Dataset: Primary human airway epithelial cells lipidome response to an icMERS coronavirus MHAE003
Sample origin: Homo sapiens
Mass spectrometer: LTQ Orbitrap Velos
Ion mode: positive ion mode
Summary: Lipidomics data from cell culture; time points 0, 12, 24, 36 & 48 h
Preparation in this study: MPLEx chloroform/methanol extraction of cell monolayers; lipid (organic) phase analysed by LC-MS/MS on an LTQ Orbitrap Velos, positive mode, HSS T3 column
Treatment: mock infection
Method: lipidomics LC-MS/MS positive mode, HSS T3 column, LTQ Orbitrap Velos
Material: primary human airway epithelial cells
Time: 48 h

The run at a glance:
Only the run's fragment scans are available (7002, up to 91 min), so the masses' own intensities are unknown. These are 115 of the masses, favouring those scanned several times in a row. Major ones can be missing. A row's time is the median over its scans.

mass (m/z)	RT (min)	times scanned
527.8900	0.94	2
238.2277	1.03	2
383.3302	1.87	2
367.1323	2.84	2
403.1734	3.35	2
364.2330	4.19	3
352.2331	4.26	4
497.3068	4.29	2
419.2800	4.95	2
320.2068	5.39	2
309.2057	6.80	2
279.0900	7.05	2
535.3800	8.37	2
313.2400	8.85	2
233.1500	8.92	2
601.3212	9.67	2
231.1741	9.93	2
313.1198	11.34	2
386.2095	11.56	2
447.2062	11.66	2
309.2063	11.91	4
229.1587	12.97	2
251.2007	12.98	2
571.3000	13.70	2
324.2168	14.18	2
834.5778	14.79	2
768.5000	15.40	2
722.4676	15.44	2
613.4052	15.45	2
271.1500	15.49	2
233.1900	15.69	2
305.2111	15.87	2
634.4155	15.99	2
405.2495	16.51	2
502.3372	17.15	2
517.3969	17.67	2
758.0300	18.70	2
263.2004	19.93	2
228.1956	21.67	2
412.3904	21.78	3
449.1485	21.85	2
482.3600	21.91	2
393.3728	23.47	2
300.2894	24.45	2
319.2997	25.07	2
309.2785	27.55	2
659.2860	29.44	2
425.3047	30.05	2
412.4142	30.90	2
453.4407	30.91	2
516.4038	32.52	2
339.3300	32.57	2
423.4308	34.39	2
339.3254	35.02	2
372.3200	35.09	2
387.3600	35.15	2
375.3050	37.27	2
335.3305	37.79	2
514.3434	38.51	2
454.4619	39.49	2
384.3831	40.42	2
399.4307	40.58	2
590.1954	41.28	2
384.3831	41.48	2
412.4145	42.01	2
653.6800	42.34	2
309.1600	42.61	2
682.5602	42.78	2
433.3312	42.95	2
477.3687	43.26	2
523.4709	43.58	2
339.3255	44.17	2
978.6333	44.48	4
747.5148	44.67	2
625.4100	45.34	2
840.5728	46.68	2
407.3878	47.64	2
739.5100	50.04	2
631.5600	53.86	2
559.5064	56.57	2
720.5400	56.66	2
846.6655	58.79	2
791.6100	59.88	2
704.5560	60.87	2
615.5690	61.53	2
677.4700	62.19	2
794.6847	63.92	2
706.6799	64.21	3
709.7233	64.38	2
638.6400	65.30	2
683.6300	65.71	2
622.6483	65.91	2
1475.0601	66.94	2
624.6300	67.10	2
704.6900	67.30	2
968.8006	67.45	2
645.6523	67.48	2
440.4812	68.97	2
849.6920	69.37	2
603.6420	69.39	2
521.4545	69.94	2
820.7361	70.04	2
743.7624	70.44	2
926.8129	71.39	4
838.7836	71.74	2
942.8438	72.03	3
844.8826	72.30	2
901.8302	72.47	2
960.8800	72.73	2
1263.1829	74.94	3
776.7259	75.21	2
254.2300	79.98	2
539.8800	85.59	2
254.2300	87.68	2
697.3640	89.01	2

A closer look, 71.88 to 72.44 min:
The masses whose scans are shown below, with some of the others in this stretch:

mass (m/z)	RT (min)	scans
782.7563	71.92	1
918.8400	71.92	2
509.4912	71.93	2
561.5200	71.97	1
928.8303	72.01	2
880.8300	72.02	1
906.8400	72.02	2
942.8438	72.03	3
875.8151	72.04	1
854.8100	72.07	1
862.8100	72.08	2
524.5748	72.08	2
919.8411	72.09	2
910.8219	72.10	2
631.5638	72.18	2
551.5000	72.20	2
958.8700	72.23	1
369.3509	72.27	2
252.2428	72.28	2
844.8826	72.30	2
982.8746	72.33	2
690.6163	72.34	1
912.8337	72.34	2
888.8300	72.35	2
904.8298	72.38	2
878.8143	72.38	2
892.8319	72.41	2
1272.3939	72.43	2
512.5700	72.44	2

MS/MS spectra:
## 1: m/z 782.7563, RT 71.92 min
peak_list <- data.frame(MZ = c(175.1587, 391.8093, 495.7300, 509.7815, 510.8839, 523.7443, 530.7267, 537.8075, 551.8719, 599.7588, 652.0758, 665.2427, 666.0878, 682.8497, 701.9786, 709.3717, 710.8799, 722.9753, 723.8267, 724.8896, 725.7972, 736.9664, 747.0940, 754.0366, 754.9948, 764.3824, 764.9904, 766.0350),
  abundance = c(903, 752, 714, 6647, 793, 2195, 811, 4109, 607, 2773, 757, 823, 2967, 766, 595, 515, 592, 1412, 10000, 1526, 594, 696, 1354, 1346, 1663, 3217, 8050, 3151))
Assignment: Tentative composition C49H100NO5+. A better scan would help confirm this.

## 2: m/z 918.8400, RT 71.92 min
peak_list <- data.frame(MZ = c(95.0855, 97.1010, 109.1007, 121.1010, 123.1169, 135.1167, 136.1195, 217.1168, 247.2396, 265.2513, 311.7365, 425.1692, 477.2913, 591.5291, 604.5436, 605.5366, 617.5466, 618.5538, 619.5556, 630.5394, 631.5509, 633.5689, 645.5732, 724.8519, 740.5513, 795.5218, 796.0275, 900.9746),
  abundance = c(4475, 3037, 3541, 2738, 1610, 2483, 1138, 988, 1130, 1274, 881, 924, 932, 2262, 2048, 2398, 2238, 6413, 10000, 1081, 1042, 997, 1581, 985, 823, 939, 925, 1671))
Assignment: Tentative composition C58H112NO6+. A better scan would help confirm this.
Annotated peaks:
95.0855 = C7H11+
97.1010 = C7H13+
109.1007 = C8H13+
121.1010 = C9H13+
123.1169 = C9H15+
135.1167 = C10H15+
265.2513 = C18H33O+
604.5436 = C39H72O4+•
605.5366 = C38H71NO4+•
617.5466 = C40H73O4+
619.5556 = C39H73NO4+•
631.5509 = C40H73NO4+•

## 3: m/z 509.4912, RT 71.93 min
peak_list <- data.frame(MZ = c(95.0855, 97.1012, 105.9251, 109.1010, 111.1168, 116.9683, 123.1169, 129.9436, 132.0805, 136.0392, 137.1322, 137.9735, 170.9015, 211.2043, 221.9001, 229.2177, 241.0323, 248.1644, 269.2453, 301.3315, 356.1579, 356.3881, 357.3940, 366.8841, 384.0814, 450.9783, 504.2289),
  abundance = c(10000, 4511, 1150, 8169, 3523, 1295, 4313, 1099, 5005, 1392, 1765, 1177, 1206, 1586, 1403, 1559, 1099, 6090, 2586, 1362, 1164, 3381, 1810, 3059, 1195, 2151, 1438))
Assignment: Tentative composition C33H65O3+. A better scan would help confirm this.

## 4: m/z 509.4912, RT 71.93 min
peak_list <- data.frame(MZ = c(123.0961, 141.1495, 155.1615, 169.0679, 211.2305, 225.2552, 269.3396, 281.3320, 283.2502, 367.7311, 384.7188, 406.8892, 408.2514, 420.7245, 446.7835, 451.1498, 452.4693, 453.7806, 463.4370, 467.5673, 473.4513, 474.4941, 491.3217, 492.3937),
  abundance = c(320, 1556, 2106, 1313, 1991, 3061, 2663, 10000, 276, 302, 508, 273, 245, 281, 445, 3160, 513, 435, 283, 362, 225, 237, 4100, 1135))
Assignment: Tentative composition C33H65O3+. A better scan would help confirm this.

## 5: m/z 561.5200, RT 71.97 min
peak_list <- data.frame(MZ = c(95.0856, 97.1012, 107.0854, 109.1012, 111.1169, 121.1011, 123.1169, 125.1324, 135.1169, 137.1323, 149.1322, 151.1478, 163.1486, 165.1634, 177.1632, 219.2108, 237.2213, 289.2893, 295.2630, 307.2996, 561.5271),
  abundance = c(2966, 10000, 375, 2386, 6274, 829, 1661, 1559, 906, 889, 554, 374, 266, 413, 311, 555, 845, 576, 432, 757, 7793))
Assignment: By mass alone: 149.1322 C11H17+, 137.1323 C10H17+, 135.1169 C10H15+, 125.1324 C9H17+, 123.1169 C9H15+, 121.1011 C9H13+, 111.1169 C8H15+, 109.1012 C8H13+, 97.1012 C7H13+, 95.0856 C7H11+. Ranked ion formulas (unconfirmed): C32H69N2O5+, score 0.32; C37H69O3+, score 0.31.

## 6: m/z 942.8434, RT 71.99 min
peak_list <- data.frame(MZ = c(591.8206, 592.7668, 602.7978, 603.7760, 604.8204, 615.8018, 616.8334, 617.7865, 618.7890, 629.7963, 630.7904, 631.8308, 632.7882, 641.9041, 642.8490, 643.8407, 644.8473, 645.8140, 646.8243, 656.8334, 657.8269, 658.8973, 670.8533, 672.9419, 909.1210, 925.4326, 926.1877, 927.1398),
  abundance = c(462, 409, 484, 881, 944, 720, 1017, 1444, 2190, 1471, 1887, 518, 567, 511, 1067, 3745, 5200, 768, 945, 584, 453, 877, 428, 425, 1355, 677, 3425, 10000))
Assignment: Tentative composition C60H112NO6+. Much of the strong signal is not assigned to this ion.

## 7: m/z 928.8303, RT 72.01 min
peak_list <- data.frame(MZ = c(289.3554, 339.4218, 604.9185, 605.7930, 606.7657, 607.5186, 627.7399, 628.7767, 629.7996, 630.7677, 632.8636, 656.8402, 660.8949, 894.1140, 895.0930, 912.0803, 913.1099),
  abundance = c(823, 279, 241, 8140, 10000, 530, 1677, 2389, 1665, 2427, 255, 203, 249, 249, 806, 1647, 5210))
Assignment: Tentative composition C59H110NO6+. A better scan would help confirm this.

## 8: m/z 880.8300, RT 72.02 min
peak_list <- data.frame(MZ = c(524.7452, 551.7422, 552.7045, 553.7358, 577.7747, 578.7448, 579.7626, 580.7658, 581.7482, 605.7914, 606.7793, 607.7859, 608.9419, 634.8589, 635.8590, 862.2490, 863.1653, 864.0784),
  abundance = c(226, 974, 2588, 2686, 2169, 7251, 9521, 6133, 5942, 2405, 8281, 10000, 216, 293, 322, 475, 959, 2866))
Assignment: Tentative composition C55H110NO6+.

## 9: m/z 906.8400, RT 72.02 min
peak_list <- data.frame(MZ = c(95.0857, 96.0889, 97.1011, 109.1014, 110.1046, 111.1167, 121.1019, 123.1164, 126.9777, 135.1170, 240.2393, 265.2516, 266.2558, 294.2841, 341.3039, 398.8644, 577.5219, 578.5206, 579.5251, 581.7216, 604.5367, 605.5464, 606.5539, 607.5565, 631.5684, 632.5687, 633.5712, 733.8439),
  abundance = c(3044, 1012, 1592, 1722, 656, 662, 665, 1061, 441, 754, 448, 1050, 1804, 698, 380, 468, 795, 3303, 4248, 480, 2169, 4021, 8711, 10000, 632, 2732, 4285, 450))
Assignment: Tentative composition C57H112NO6+. A better scan would help confirm this.
Annotated peaks:
95.0857 = C7H11+
97.1011 = C7H13+
109.1014 = C8H13+
111.1167 = C8H15+
121.1019 = C9H13+
123.1164 = C9H15+
135.1170 = C10H15+
265.2516 = C18H33O+
577.5219 = C37H69O4+
605.5464 = C39H73O4+
633.5712 = C40H75NO4+•

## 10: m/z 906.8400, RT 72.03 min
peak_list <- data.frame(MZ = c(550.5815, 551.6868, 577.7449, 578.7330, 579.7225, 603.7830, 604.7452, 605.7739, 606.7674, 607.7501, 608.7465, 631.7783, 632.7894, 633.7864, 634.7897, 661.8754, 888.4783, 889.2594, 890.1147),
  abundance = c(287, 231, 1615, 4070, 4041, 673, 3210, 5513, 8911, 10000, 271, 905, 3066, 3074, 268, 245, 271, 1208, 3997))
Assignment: Tentative composition C57H112NO6+. A better scan would help confirm this.

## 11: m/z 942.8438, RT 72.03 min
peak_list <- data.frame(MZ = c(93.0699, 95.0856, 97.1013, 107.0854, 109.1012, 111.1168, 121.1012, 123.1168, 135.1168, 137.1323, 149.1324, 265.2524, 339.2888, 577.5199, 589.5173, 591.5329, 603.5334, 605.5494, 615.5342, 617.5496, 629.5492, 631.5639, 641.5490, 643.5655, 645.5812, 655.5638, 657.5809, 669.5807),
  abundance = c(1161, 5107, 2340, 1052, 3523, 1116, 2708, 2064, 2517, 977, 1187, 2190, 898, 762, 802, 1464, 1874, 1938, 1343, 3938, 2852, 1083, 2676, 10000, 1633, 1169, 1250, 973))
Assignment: Level 3: TG 57:4 | C60H108O6 | [M+NH4]+.
Annotated peaks:
93.0699 = C7H9+
95.0856 = C7H11+
97.1013 = C7H13+
107.0854 = C8H11+
109.1012 = C8H13+
111.1168 = C8H15+
121.1012 = C9H13+
123.1168 = C9H15+
135.1168 = C10H15+
137.1323 = C10H17+
149.1324 = C11H17+
265.2524 = C18H33O+
339.2888 = C21H39O3+
577.5199 = C37H69O4+
589.5173 = C38H69O4+
591.5329 = C38H71O4+
603.5334 = C39H71O4+
605.5494 = C39H73O4+
615.5342 = C40H71O4+
617.5496 = C40H73O4+
629.5492 = C41H73O4+
631.5639 = C41H75O4+
641.5490 = C42H73O4+
643.5655 = C42H75O4+
645.5812 = C42H77O4+
655.5638 = C43H75O4+
657.5809 = C43H77O4+
669.5807 = C44H77O4+

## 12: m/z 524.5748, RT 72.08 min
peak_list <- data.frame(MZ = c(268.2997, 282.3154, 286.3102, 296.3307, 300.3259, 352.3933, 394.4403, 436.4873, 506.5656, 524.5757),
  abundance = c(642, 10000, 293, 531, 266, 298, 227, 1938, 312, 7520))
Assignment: Likely formula C35H74NO ([M]+, ion C35H74NO+). Likely class: Organonitrogen compounds.
Annotated peaks:
268.2997 = C18H38N+
282.3154 = C19H40N+
296.3307 = C20H42N+
436.4873 = C30H62N+ (loss of C5H12O)
524.5757 = C35H74NO+ precursor

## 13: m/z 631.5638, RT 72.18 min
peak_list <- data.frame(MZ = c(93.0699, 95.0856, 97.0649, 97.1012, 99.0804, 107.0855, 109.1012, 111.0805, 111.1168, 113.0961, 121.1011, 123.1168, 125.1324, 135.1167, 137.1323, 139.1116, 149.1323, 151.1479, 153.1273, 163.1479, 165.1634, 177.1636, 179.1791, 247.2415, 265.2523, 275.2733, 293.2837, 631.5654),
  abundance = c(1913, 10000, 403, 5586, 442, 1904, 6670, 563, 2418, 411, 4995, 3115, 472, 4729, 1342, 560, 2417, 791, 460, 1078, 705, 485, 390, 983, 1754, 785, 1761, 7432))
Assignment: The ion is C41H75O4+. Likely class: Glycerolipids.
Annotated peaks:
93.0699 = C7H9+
95.0856 = C7H11+
97.0649 = C6H9O+
97.1012 = C7H13+
99.0804 = C6H11O+
107.0855 = C8H11+
109.1012 = C8H13+
111.0805 = C7H11O+
111.1168 = C8H15+
113.0961 = C7H13O+
121.1011 = C9H13+
123.1168 = C9H15+
125.1324 = C9H17+
135.1167 = C10H15+
137.1323 = C10H17+
139.1116 = C9H15O+
149.1323 = C11H17+
151.1479 = C11H19+
153.1273 = C10H17O+
163.1479 = C12H19+
165.1634 = C12H21+
177.1636 = C13H21+
247.2415 = C18H31+
265.2523 = C18H33O+
275.2733 = C20H35+
293.2837 = C20H37O+
631.5654 = C41H75O4+ precursor

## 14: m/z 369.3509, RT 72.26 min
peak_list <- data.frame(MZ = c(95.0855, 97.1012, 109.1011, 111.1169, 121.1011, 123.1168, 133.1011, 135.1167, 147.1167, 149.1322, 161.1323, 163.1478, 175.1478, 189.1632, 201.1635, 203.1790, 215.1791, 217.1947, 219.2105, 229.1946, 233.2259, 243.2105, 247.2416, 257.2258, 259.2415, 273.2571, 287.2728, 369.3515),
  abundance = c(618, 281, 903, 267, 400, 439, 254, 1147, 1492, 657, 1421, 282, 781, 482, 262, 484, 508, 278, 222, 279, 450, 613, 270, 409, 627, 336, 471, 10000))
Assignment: The ion is C27H45+. Likely class: Steroids and steroid derivatives.
Annotated peaks:
95.0855 = C7H11+
97.1012 = C7H13+
109.1011 = C8H13+
111.1169 = C8H15+
121.1011 = C9H13+
123.1168 = C9H15+
133.1011 = C10H13+
135.1167 = C10H15+
147.1167 = C11H15+
149.1322 = C11H17+
161.1323 = C12H17+
163.1478 = C12H19+
175.1478 = C13H19+
189.1632 = C14H21+
201.1635 = C15H21+
203.1790 = C15H23+
215.1791 = C16H23+
217.1947 = C16H25+
219.2105 = C16H27+
229.1946 = C17H25+
233.2259 = C17H29+
243.2105 = C18H27+
247.2416 = C18H31+
257.2258 = C19H29+
259.2415 = C19H31+
273.2571 = C20H33+ (loss of C7H12)
287.2728 = C21H35+ (loss of C6H10)
369.3515 = C27H45+ precursor

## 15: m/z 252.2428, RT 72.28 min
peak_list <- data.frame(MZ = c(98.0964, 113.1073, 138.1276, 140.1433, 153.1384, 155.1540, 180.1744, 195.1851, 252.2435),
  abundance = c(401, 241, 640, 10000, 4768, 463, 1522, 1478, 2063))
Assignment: Likely formula C15H29N3 ([M+H]+, ion C15H30N3+).
Annotated peaks:
98.0964 = C6H12N+
138.1276 = C9H16N+
140.1433 = C9H18N+
153.1384 = C9H17N2+ (loss of C6H13N)
155.1540 = C9H19N2+ (loss of C6H11N)
180.1744 = C12H22N+ (loss of C3H8N2)
195.1851 = C12H23N2+ (loss of C3H7N)
252.2435 = C15H30N3+ precursor

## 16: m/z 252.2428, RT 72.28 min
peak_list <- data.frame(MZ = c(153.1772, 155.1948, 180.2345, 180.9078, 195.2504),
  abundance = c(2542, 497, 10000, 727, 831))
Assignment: The ion is C15H30N3+. A better scan would help confirm this. Much of the strong signal is not assigned to this ion.

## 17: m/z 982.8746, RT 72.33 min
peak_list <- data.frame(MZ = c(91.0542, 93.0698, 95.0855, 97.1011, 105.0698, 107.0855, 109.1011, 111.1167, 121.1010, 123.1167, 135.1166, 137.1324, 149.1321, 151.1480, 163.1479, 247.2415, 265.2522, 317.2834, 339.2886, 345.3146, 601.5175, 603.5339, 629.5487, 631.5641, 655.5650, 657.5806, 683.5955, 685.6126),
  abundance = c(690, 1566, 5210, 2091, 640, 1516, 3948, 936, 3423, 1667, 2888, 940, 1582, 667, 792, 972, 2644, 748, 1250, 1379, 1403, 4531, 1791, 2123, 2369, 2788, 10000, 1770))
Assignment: triacylglycerol; TG 60:5; C63H112O6; [M+NH4]+.
Annotated peaks:
91.0542 = C7H7+
93.0698 = C7H9+
95.0855 = C7H11+
97.1011 = C7H13+
105.0698 = C8H9+
107.0855 = C8H11+
109.1011 = C8H13+
111.1167 = C8H15+
121.1010 = C9H13+
123.1167 = C9H15+
135.1166 = C10H15+
137.1324 = C10H17+
149.1321 = C11H17+
151.1480 = C11H19+
163.1479 = C12H19+
247.2415 = C18H31+
265.2522 = C18H33O+
317.2834 = C22H37O+
339.2886 = C21H39O3+
345.3146 = C24H41O+
601.5175 = C39H69O4+
603.5339 = C39H71O4+
629.5487 = C41H73O4+
631.5641 = C41H75O4+
655.5650 = C43H75O4+
657.5806 = C43H77O4+
683.5955 = C45H79O4+
685.6126 = C45H81O4+

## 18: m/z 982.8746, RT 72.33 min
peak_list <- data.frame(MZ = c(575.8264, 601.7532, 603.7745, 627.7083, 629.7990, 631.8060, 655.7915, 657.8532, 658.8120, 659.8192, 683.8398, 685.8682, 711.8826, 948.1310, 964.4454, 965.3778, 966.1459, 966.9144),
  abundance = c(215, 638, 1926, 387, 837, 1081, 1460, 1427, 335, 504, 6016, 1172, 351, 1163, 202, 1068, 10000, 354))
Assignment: Tentative composition C63H116NO6+.

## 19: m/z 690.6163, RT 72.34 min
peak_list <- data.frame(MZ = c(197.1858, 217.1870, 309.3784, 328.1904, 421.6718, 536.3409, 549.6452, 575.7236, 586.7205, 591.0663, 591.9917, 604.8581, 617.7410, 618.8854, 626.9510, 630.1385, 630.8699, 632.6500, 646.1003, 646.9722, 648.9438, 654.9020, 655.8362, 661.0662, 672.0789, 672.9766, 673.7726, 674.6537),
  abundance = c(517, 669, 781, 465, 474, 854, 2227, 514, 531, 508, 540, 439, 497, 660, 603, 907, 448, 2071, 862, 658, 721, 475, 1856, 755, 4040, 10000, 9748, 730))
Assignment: Tentative composition C47H80NO2+. A better scan would help confirm this.

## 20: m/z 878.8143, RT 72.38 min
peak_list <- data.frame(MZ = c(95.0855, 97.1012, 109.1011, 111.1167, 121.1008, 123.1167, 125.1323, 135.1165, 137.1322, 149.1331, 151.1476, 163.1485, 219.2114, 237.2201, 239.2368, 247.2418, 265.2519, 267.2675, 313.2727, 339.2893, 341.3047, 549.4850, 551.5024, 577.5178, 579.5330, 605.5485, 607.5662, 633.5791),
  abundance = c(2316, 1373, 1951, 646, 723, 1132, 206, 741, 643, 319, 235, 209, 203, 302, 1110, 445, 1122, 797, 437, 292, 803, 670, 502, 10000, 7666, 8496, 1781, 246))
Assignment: [M+NH4]+ of TG 52:1, C55H104O6 (rule-based lipid annotation).
Annotated peaks:
95.0855 = C7H11+
97.1012 = C7H13+
109.1011 = C8H13+
111.1167 = C8H15+
121.1008 = C9H13+
123.1167 = C9H15+
135.1165 = C10H15+
137.1322 = C10H17+
239.2368 = C16H31O+
247.2418 = C18H31+
265.2519 = C18H33O+
267.2675 = C18H35O+
313.2727 = C19H37O3+
341.3047 = C21H41O3+
549.4850 = C35H65O4+
551.5024 = C35H67O4+
577.5178 = C37H69O4+
579.5330 = C37H71O4+
605.5485 = C39H73O4+
607.5662 = C39H75O4+

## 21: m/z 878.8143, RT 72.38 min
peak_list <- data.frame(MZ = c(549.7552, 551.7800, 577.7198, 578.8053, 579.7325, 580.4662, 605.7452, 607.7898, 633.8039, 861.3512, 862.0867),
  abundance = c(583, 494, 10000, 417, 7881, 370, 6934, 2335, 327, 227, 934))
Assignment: Tentative composition C55H108NO6+.

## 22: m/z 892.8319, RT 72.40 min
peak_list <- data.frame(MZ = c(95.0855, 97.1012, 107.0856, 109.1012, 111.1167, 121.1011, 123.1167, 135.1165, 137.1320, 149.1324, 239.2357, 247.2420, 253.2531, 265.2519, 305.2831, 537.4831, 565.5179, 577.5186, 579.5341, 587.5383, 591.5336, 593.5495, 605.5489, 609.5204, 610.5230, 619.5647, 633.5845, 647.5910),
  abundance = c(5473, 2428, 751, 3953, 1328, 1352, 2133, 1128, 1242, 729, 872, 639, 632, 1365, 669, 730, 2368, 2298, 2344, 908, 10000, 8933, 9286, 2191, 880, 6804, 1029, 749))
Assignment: Level 3: TG 53:1 | C56H106O6 | [M+NH4]+.
Annotated peaks:
95.0855 = C7H11+
97.1012 = C7H13+
107.0856 = C8H11+
109.1012 = C8H13+
111.1167 = C8H15+
121.1011 = C9H13+
123.1167 = C9H15+
135.1165 = C10H15+
137.1320 = C10H17+
149.1324 = C11H17+
239.2357 = C16H31O+
247.2420 = C18H31+
253.2531 = C17H33O+
265.2519 = C18H33O+
305.2831 = C21H37O+
565.5179 = C36H69O4+
577.5186 = C37H69O4+
579.5341 = C37H71O4+
591.5336 = C38H71O4+
593.5495 = C38H73O4+
605.5489 = C39H73O4+
619.5647 = C40H75O4+
633.5845 = C41H77O4+

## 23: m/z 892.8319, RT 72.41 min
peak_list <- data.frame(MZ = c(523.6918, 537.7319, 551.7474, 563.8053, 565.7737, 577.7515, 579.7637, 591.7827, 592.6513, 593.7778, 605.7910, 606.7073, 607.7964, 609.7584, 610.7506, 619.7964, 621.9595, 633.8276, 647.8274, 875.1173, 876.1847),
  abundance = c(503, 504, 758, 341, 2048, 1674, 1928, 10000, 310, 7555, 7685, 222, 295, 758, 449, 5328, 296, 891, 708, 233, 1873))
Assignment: Tentative composition C56H110NO6+.

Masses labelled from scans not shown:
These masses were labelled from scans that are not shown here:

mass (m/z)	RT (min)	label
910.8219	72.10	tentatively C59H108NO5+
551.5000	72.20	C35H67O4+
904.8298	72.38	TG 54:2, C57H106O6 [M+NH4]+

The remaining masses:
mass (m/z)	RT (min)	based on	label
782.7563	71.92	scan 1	tentatively C49H100NO5+
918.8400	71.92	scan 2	tentatively C58H112NO6+
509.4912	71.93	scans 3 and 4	tentatively C33H65O3+
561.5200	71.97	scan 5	not assigned
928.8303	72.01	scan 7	tentatively C59H110NO6+
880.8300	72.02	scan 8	tentatively C55H110NO6+
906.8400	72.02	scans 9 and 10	tentatively C57H112NO6+
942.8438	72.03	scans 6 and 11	TG 57:4, C60H108O6 [M+NH4]+
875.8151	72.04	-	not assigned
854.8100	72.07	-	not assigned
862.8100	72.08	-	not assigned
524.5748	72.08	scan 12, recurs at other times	probably C35H74NO [M]+ (perhaps background, or a peak's tail)
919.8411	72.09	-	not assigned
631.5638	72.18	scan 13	C41H75O4+
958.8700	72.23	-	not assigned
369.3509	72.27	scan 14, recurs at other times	C27H45+ (perhaps background, or a peak's tail)
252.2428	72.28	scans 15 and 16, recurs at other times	probably C15H29N3 [M+H]+ (perhaps background, or a peak's tail)
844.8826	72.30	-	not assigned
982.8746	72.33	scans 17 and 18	TG 60:5, C63H112O6 [M+NH4]+
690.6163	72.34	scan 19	tentatively C47H80NO2+
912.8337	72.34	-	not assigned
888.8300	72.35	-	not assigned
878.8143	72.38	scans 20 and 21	TG 52:1, C55H104O6 [M+NH4]+
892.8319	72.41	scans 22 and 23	TG 53:1, C56H106O6 [M+NH4]+
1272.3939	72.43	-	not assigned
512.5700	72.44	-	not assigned